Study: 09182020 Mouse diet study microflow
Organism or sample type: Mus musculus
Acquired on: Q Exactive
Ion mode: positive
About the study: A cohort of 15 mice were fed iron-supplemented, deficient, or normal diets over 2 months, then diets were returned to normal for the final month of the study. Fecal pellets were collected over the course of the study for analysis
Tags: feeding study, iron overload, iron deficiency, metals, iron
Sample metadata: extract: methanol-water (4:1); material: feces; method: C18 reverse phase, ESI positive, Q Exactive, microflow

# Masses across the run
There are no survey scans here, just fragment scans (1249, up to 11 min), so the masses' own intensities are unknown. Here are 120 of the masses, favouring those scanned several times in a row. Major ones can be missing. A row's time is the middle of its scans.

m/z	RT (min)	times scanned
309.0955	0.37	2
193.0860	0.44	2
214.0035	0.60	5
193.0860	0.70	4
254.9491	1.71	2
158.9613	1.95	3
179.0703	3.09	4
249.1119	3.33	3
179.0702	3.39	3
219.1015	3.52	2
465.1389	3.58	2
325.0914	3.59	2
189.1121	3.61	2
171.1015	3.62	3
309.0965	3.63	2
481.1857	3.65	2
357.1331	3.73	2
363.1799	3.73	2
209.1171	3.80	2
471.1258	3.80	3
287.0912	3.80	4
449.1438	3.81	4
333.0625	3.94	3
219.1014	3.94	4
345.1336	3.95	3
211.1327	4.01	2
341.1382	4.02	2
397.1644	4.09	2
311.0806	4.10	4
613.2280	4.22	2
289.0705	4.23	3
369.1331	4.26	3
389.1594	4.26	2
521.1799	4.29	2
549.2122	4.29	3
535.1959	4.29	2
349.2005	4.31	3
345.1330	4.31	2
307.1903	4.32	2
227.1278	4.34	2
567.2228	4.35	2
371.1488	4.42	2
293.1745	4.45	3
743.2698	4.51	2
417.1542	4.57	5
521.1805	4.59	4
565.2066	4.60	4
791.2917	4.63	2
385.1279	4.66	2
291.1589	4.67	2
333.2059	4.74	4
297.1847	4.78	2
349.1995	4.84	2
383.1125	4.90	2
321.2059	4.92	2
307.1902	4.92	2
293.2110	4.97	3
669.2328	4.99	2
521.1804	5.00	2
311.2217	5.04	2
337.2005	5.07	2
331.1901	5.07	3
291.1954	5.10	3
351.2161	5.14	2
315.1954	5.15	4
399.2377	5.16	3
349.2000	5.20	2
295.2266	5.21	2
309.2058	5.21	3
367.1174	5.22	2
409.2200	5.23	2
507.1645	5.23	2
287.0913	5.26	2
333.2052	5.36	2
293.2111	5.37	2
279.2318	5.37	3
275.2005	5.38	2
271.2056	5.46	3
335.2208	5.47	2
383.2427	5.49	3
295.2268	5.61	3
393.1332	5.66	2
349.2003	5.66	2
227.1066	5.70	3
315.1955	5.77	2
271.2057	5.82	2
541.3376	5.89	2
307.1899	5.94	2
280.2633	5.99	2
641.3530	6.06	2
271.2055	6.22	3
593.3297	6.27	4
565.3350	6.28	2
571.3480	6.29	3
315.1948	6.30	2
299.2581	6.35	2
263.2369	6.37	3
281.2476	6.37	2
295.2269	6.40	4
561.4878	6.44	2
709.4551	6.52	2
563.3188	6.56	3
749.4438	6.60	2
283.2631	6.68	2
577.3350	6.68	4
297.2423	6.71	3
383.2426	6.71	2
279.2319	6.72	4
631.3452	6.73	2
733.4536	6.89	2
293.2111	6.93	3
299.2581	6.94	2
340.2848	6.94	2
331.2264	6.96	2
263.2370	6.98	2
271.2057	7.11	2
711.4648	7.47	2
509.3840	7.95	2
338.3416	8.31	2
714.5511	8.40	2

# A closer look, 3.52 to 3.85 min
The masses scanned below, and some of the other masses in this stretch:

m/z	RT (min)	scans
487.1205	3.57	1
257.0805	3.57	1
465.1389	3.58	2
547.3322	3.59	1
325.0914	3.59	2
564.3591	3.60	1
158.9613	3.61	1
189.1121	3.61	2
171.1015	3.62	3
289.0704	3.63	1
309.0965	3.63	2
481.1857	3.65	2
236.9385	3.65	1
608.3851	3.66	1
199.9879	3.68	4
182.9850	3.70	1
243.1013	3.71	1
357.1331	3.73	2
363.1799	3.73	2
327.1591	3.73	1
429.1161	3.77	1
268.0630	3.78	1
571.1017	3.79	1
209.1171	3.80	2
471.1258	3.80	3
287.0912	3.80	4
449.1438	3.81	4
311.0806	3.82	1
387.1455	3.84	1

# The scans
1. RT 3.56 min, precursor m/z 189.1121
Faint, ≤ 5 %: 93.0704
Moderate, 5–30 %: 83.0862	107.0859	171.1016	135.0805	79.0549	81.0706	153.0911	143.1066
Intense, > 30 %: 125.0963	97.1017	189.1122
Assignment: Level 2: Azelaic acid | C9H16O4 | [M+H]+ | C(CCCCCC(=O)O)CC(=O)O Isomers are not excluded. (Lipids and lipid-like molecules > Fatty Acyls).
Peak assignments: 79.0549 C6H7+; 81.0706 C6H9+; 83.0862 C6H11+; 93.0704 C7H9+; 97.1017 C7H13+ (C2H4O4 lost); 107.0859 C8H11+; 125.0963 C8H13O+ (CH2O2 + H2O lost); 135.0805 C9H11O+ (3 H2O lost); 143.1066 C8H15O2+ (CH2O2 lost); 153.0911 C9H13O2+ (2 H2O lost); 171.1016 C9H15O3+ (H2O lost); 189.1122 C9H17O4+ precursor

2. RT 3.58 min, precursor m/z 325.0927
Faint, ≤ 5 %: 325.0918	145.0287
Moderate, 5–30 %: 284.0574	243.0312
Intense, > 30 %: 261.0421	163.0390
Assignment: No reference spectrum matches. Formula candidates: C16H13N4O4+, score 0.52. If right, neutral C16H12N4O4, [M+H]+. If C16H13N4O4+: fragment formulas: 163.0390 C9H7O3+, 145.0287 C9H5O2+.

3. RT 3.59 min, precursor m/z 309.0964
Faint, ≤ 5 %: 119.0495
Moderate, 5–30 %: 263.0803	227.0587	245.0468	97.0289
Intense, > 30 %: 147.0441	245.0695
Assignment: The ion is C15H17O7+.
Peak assignments: 97.0289 C5H5O2+; 119.0495 C8H7O+; 147.0441 C9H7O2+

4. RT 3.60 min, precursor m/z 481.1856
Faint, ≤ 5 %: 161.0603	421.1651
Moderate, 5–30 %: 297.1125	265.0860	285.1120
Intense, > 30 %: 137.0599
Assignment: Best ion formula, uncertain: C27H29O8+.
Peak assignments: 137.0599 C8H9O2+; 161.0603 C10H9O2+; 265.0860 C17H13O3+; 285.1120 C17H17O4+; 297.1125 C18H17O4+; 421.1651 C25H25O6+ (C2H4O2 lost)

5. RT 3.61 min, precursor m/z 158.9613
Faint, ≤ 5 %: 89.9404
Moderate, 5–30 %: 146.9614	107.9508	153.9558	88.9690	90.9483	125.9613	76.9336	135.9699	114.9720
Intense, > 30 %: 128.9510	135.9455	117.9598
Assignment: Likely salt cluster ion.

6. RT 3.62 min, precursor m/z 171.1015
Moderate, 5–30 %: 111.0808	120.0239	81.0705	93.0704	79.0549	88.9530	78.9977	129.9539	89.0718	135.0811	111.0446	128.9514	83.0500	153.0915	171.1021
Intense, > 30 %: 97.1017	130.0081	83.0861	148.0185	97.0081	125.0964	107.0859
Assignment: Comes out with scan 1, and the two masses fit one molecule, C9H16O4, as [M+H]+ there and [M+H-H2O]+ here. The ion is then C9H15O3+.
Peak assignments: 79.0549 C6H7+ (C3H8O3 lost); 81.0705 C6H9+ (C3H6O3 lost); 83.0500 C5H7O+ (C4H8O2 lost); 83.0861 C6H11+ (C3H4O3 lost); 93.0704 C7H9+ (C2H6O3 lost); 97.1017 C7H13+ (C2H2O3 lost); 107.0859 C8H11+ (CH2O2 + H2O lost); 111.0446 C6H7O2+ (C3H8O lost); 111.0808 C7H11O+ (C2H4O2 lost); 125.0964 C8H13O+ (CH2O2 lost); 135.0811 C9H11O+ (2 H2O lost); 153.0915 C9H13O2+ (H2O lost); 171.1021 C9H15O3+ precursor

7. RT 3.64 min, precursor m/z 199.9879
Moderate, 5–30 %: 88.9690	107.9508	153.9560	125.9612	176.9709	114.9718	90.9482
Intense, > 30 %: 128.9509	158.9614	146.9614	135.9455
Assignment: Likely inorganic or metal-containing ion.

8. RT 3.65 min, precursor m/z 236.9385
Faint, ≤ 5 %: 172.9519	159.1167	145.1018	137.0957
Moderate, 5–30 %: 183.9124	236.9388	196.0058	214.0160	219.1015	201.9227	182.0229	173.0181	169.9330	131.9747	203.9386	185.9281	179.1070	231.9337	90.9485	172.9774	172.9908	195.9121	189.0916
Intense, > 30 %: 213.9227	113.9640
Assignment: Probably not a sample metabolite as such: iron adduct ion, FeC4H7NO5S+. This scan alone may not settle the call.

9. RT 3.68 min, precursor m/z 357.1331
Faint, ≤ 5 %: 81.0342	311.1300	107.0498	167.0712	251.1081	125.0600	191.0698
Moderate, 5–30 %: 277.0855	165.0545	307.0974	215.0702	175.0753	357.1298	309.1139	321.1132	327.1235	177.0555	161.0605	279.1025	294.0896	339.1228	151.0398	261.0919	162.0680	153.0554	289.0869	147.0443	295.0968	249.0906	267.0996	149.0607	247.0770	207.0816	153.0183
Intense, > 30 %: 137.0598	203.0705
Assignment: The ion is C20H21O6+.
Peak assignments: 81.0342 C5H5O+; 107.0498 C7H7O+; 125.0600 C7H9O2+; 137.0598 C8H9O2+; 147.0443 C9H7O2+; 149.0607 C9H9O2+; 151.0398 C8H7O3+; 153.0183 C7H5O4+; 153.0554 C8H9O3+; 161.0605 C10H9O2+; 165.0545 C9H9O3+; 167.0712 C9H11O3+; 175.0753 C11H11O2+; 177.0555 C10H9O3+; 191.0698 C11H11O3+; 203.0705 C12H11O3+; 207.0816 C15H11O+; 215.0702 C13H11O3+; 249.0906 C17H13O2+; 251.1081 C17H15O2+; 261.0919 C18H13O2+; 279.1025 C18H15O3+ (C2H6O3 lost); 289.0869 C19H13O3+; 294.0896 C18H14O4+•; 295.0968 C18H15O4+ (C2H6O2 lost); 307.0974 C19H15O4+; 321.1132 C20H17O4+ (2 H2O lost); 327.1235 C19H19O5+ (CH2O lost); 339.1228 C20H19O5+ (H2O lost); 357.1298 C20H21O6+ precursor
Chance of each structure: 17% Balanophonin, COc1cc(C2Oc3c(OC)cc(C=CC=O)cc3C2CO)ccc1O as [M+H]+; 4% Erythro-Guaiacylglycerol-beta-coniferyl aldehyde ether, COc1cc(C(O)C(CO)Oc2ccc(C=CC=O)cc2OC)ccc1O as [M+H-H2O]+; 3% Pluviatilol, COc1cc(C2OCC3C(c4ccc5c(c4)OCO5)OCC23)ccc1O as [M+H]+; 76% something else

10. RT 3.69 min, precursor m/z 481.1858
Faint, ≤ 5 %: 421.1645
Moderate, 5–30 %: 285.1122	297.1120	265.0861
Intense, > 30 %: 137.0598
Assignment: Best ion formula, uncertain: C27H29O8+.
Peak assignments: 137.0598 C8H9O2+; 265.0861 C17H13O3+; 285.1122 C17H17O4+; 297.1120 C18H17O4+; 421.1645 C25H25O6+ (C2H4O2 lost)

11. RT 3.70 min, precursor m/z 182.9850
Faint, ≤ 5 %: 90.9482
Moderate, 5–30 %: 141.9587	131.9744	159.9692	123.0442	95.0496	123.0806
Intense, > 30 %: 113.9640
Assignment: Likely inorganic or metal-containing ion.

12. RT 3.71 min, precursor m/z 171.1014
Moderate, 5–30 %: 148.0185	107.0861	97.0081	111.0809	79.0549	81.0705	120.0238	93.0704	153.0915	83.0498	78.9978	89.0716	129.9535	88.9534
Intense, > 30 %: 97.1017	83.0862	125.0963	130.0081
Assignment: Appears at about the same time as scan 1, and together they fit one molecule, C9H16O4, as [M+H]+ there and [M+H-H2O]+ here. The ion is then C9H15O3+.
Peak assignments: 79.0549 C6H7+ (C3H8O3 lost); 81.0705 C6H9+ (C3H6O3 lost); 83.0498 C5H7O+ (C4H8O2 lost); 83.0862 C6H11+ (C3H4O3 lost); 93.0704 C7H9+ (C2H6O3 lost); 97.1017 C7H13+ (C2H2O3 lost); 107.0861 C8H11+ (CH2O2 + H2O lost); 111.0809 C7H11O+ (C2H4O2 lost); 125.0963 C8H13O+ (CH2O2 lost); 153.0915 C9H13O2+ (H2O lost)
Chance of each structure for C9H14O3 [M+H]+: 6% 3-butyl-3-methyloxolane-2,5-dione, CCCCC1(C)CC(=O)OC1=O; 4% 4-butyloxane-2,6-dione, CCCCC1CC(=O)OC(=O)C1; 90% something else

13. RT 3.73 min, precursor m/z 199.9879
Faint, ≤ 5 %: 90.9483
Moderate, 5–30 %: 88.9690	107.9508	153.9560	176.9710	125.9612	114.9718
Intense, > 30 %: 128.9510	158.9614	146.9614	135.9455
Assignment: Likely inorganic or metal-containing ion.

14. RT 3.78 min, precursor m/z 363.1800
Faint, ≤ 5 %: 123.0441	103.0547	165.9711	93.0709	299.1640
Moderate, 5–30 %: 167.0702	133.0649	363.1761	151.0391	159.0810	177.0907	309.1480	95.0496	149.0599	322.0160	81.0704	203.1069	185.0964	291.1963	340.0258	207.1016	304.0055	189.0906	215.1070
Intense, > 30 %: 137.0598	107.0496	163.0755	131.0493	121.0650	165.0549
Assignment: C20H27O6+; most likely C20H26O6 as [M+H]+. No structure assigned.
Peak assignments: 81.0704 C6H9+; 93.0709 C7H9+; 95.0496 C6H7O+; 103.0547 C8H7+; 107.0496 C7H7O+; 121.0650 C8H9O+; 123.0441 C7H7O2+; 131.0493 C9H7O+; 133.0649 C9H9O+; 137.0598 C8H9O2+; 149.0599 C9H9O2+; 151.0391 C8H7O3+; 159.0810 C11H11O+; 163.0755 C10H11O2+; 165.0549 C9H9O3+; 167.0702 C9H11O3+; 177.0907 C11H13O2+; 185.0964 C13H13O+; 189.0906 C12H13O2+; 203.1069 C13H15O2+; 207.1016 C12H15O3+; 215.1070 C14H15O2+; 291.1963 C18H27O3+ (C2O3 lost); 299.1640 C19H23O3+ (CH2O2 + H2O lost)

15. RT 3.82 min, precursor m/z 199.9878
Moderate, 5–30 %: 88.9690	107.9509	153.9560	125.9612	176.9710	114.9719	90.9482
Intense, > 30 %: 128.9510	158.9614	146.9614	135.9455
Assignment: Likely inorganic or metal-containing ion.

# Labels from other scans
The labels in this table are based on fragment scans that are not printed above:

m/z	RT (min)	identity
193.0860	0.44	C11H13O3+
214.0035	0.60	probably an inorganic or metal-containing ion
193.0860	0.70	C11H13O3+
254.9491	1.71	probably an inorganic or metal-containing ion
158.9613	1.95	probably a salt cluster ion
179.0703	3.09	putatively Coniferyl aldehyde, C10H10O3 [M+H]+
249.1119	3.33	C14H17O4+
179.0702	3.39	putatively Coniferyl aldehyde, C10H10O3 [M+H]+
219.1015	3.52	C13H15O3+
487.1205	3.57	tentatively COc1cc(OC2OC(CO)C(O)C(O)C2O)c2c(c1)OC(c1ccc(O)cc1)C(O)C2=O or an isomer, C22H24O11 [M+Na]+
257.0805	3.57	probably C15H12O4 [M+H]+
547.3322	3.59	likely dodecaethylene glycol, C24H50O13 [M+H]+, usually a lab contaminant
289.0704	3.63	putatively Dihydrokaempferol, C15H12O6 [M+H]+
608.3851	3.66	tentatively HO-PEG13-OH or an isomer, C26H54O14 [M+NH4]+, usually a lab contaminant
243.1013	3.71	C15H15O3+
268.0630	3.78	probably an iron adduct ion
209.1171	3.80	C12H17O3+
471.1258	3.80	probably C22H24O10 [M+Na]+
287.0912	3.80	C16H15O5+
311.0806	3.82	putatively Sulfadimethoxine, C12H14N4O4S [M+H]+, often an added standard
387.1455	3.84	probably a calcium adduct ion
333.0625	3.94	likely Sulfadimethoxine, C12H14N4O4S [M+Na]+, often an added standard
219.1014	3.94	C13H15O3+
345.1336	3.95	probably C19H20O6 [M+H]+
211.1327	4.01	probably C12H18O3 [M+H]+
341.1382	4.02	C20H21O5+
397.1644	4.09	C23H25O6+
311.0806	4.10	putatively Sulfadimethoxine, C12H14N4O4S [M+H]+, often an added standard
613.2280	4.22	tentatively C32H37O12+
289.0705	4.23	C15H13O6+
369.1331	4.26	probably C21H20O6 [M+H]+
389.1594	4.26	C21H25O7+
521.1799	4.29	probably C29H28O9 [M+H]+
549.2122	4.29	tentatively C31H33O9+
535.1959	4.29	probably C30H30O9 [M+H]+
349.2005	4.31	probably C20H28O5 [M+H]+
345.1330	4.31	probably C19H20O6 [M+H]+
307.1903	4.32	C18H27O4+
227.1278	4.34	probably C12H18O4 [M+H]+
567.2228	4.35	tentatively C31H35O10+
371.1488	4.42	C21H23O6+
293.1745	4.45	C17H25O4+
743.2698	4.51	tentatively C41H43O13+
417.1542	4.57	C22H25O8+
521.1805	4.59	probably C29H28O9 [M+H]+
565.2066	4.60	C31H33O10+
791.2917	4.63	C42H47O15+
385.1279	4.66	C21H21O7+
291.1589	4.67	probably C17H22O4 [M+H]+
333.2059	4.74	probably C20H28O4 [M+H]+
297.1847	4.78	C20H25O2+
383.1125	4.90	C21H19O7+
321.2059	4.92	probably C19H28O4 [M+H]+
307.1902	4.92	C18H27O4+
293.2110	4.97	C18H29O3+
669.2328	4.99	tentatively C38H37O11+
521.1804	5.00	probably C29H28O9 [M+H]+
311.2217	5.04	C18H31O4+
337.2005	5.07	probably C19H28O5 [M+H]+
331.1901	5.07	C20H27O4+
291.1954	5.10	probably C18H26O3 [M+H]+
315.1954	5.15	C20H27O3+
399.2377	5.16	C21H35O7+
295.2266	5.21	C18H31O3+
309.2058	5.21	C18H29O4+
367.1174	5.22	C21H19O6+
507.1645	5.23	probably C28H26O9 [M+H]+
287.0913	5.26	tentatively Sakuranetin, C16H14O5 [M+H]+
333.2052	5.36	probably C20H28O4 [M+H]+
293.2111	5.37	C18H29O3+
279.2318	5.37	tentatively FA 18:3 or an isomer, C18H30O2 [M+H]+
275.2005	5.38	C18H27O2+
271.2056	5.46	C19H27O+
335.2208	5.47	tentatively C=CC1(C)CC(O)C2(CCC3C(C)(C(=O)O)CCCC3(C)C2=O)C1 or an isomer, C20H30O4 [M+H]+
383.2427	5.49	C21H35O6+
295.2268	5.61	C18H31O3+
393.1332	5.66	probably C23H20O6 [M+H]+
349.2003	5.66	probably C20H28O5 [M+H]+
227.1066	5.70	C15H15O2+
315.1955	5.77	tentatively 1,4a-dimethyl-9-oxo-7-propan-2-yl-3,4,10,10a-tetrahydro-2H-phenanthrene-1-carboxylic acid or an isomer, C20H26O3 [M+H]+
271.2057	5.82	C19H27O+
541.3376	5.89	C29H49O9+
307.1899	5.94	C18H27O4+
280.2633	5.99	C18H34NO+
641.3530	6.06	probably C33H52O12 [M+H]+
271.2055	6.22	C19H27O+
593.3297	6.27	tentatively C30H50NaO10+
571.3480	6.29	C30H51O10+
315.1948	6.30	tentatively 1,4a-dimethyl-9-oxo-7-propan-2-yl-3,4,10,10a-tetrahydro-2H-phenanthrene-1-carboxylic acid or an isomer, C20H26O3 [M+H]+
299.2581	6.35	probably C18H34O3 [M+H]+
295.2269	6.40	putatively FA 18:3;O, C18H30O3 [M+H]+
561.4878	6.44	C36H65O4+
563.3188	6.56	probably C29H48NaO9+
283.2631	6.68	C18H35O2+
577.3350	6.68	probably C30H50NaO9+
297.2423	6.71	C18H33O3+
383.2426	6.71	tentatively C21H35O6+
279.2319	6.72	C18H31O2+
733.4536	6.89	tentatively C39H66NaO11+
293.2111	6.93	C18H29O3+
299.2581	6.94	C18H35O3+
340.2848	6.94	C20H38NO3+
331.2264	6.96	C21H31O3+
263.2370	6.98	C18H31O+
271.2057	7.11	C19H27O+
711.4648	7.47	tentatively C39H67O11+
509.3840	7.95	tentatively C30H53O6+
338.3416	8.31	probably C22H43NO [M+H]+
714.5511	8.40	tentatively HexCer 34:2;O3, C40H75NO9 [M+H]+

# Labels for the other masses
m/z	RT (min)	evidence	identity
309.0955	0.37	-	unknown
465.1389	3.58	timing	probably [M+H]+ of the molecule that gives 487.1205 (C22H24O11)
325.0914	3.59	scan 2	unknown
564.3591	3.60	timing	probably [M+NH4]+ of the molecule that gives 547.3322 (likely dodecaethylene glycol), usually a lab contaminant
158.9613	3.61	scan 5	probably a salt cluster ion
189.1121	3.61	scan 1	putatively Azelaic acid, C9H16O4 [M+H]+
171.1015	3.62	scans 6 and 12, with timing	probably [M+H-H2O]+ of the molecule that gives 189.1121 (putatively Azelaic acid)
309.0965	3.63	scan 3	C15H17O7+
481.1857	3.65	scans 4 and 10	tentatively C27H29O8+
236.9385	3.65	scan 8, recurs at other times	probably an iron adduct ion (perhaps background, or a peak's tail)
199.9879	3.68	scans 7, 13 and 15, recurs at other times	probably an inorganic or metal-containing ion (perhaps background, or a peak's tail)
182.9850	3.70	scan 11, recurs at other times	probably an inorganic or metal-containing ion (perhaps background, or a peak's tail)
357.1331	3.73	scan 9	C20H21O6+
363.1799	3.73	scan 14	probably C20H26O6 [M+H]+
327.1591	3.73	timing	probably [M+H-2H2O]+ of the molecule that gives 363.1799 (C20H26O6)
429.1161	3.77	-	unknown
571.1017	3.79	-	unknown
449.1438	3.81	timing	probably [M+H]+ of the molecule that gives 471.1258 (C22H24O10)
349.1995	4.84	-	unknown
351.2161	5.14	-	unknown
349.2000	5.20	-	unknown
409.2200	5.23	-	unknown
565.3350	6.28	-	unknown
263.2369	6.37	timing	probably [M+H-2H2O]+ of the molecule that gives 299.2581 (C18H34O3)
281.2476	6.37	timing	probably [M+H-H2O]+ of the molecule that gives 299.2581 (C18H34O3)
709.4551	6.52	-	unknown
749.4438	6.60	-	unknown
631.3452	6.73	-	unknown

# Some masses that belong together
- At 3.57 min, 2 masses probably come from one molecule, tentatively COc1cc(OC2OC(CO)C(O)C(O)C2O)c2c(c1)OC(c1ccc(O)cc1)C(O)C2=O or an isomer (C22H24O11): 487.1205 [M+Na]+ and 465.1389 [M+H]+.
- At 3.59 min, 2 masses probably come from one molecule, likely dodecaethylene glycol (C24H50O13), usually a lab contaminant: 547.3322 [M+H]+ and 564.3591 [M+NH4]+.
- At 3.61 min, 2 masses probably come from one molecule, putatively Azelaic acid (C9H16O4): 189.1121 [M+H]+ and 171.1015 [M+H-H2O]+.
- At 3.73 min, 2 masses probably come from one molecule, C20H26O6: 363.1799 [M+H]+ and 327.1591 [M+H-2H2O]+.
- At 3.80 min, 2 masses probably come from one molecule, C22H24O10: 471.1258 [M+Na]+ and 449.1438 [M+H]+.
- At 6.35 min, 3 masses probably come from one molecule, C18H34O3: 299.2581 [M+H]+, 281.2476 [M+H-H2O]+ and 263.2369 [M+H-2H2O]+.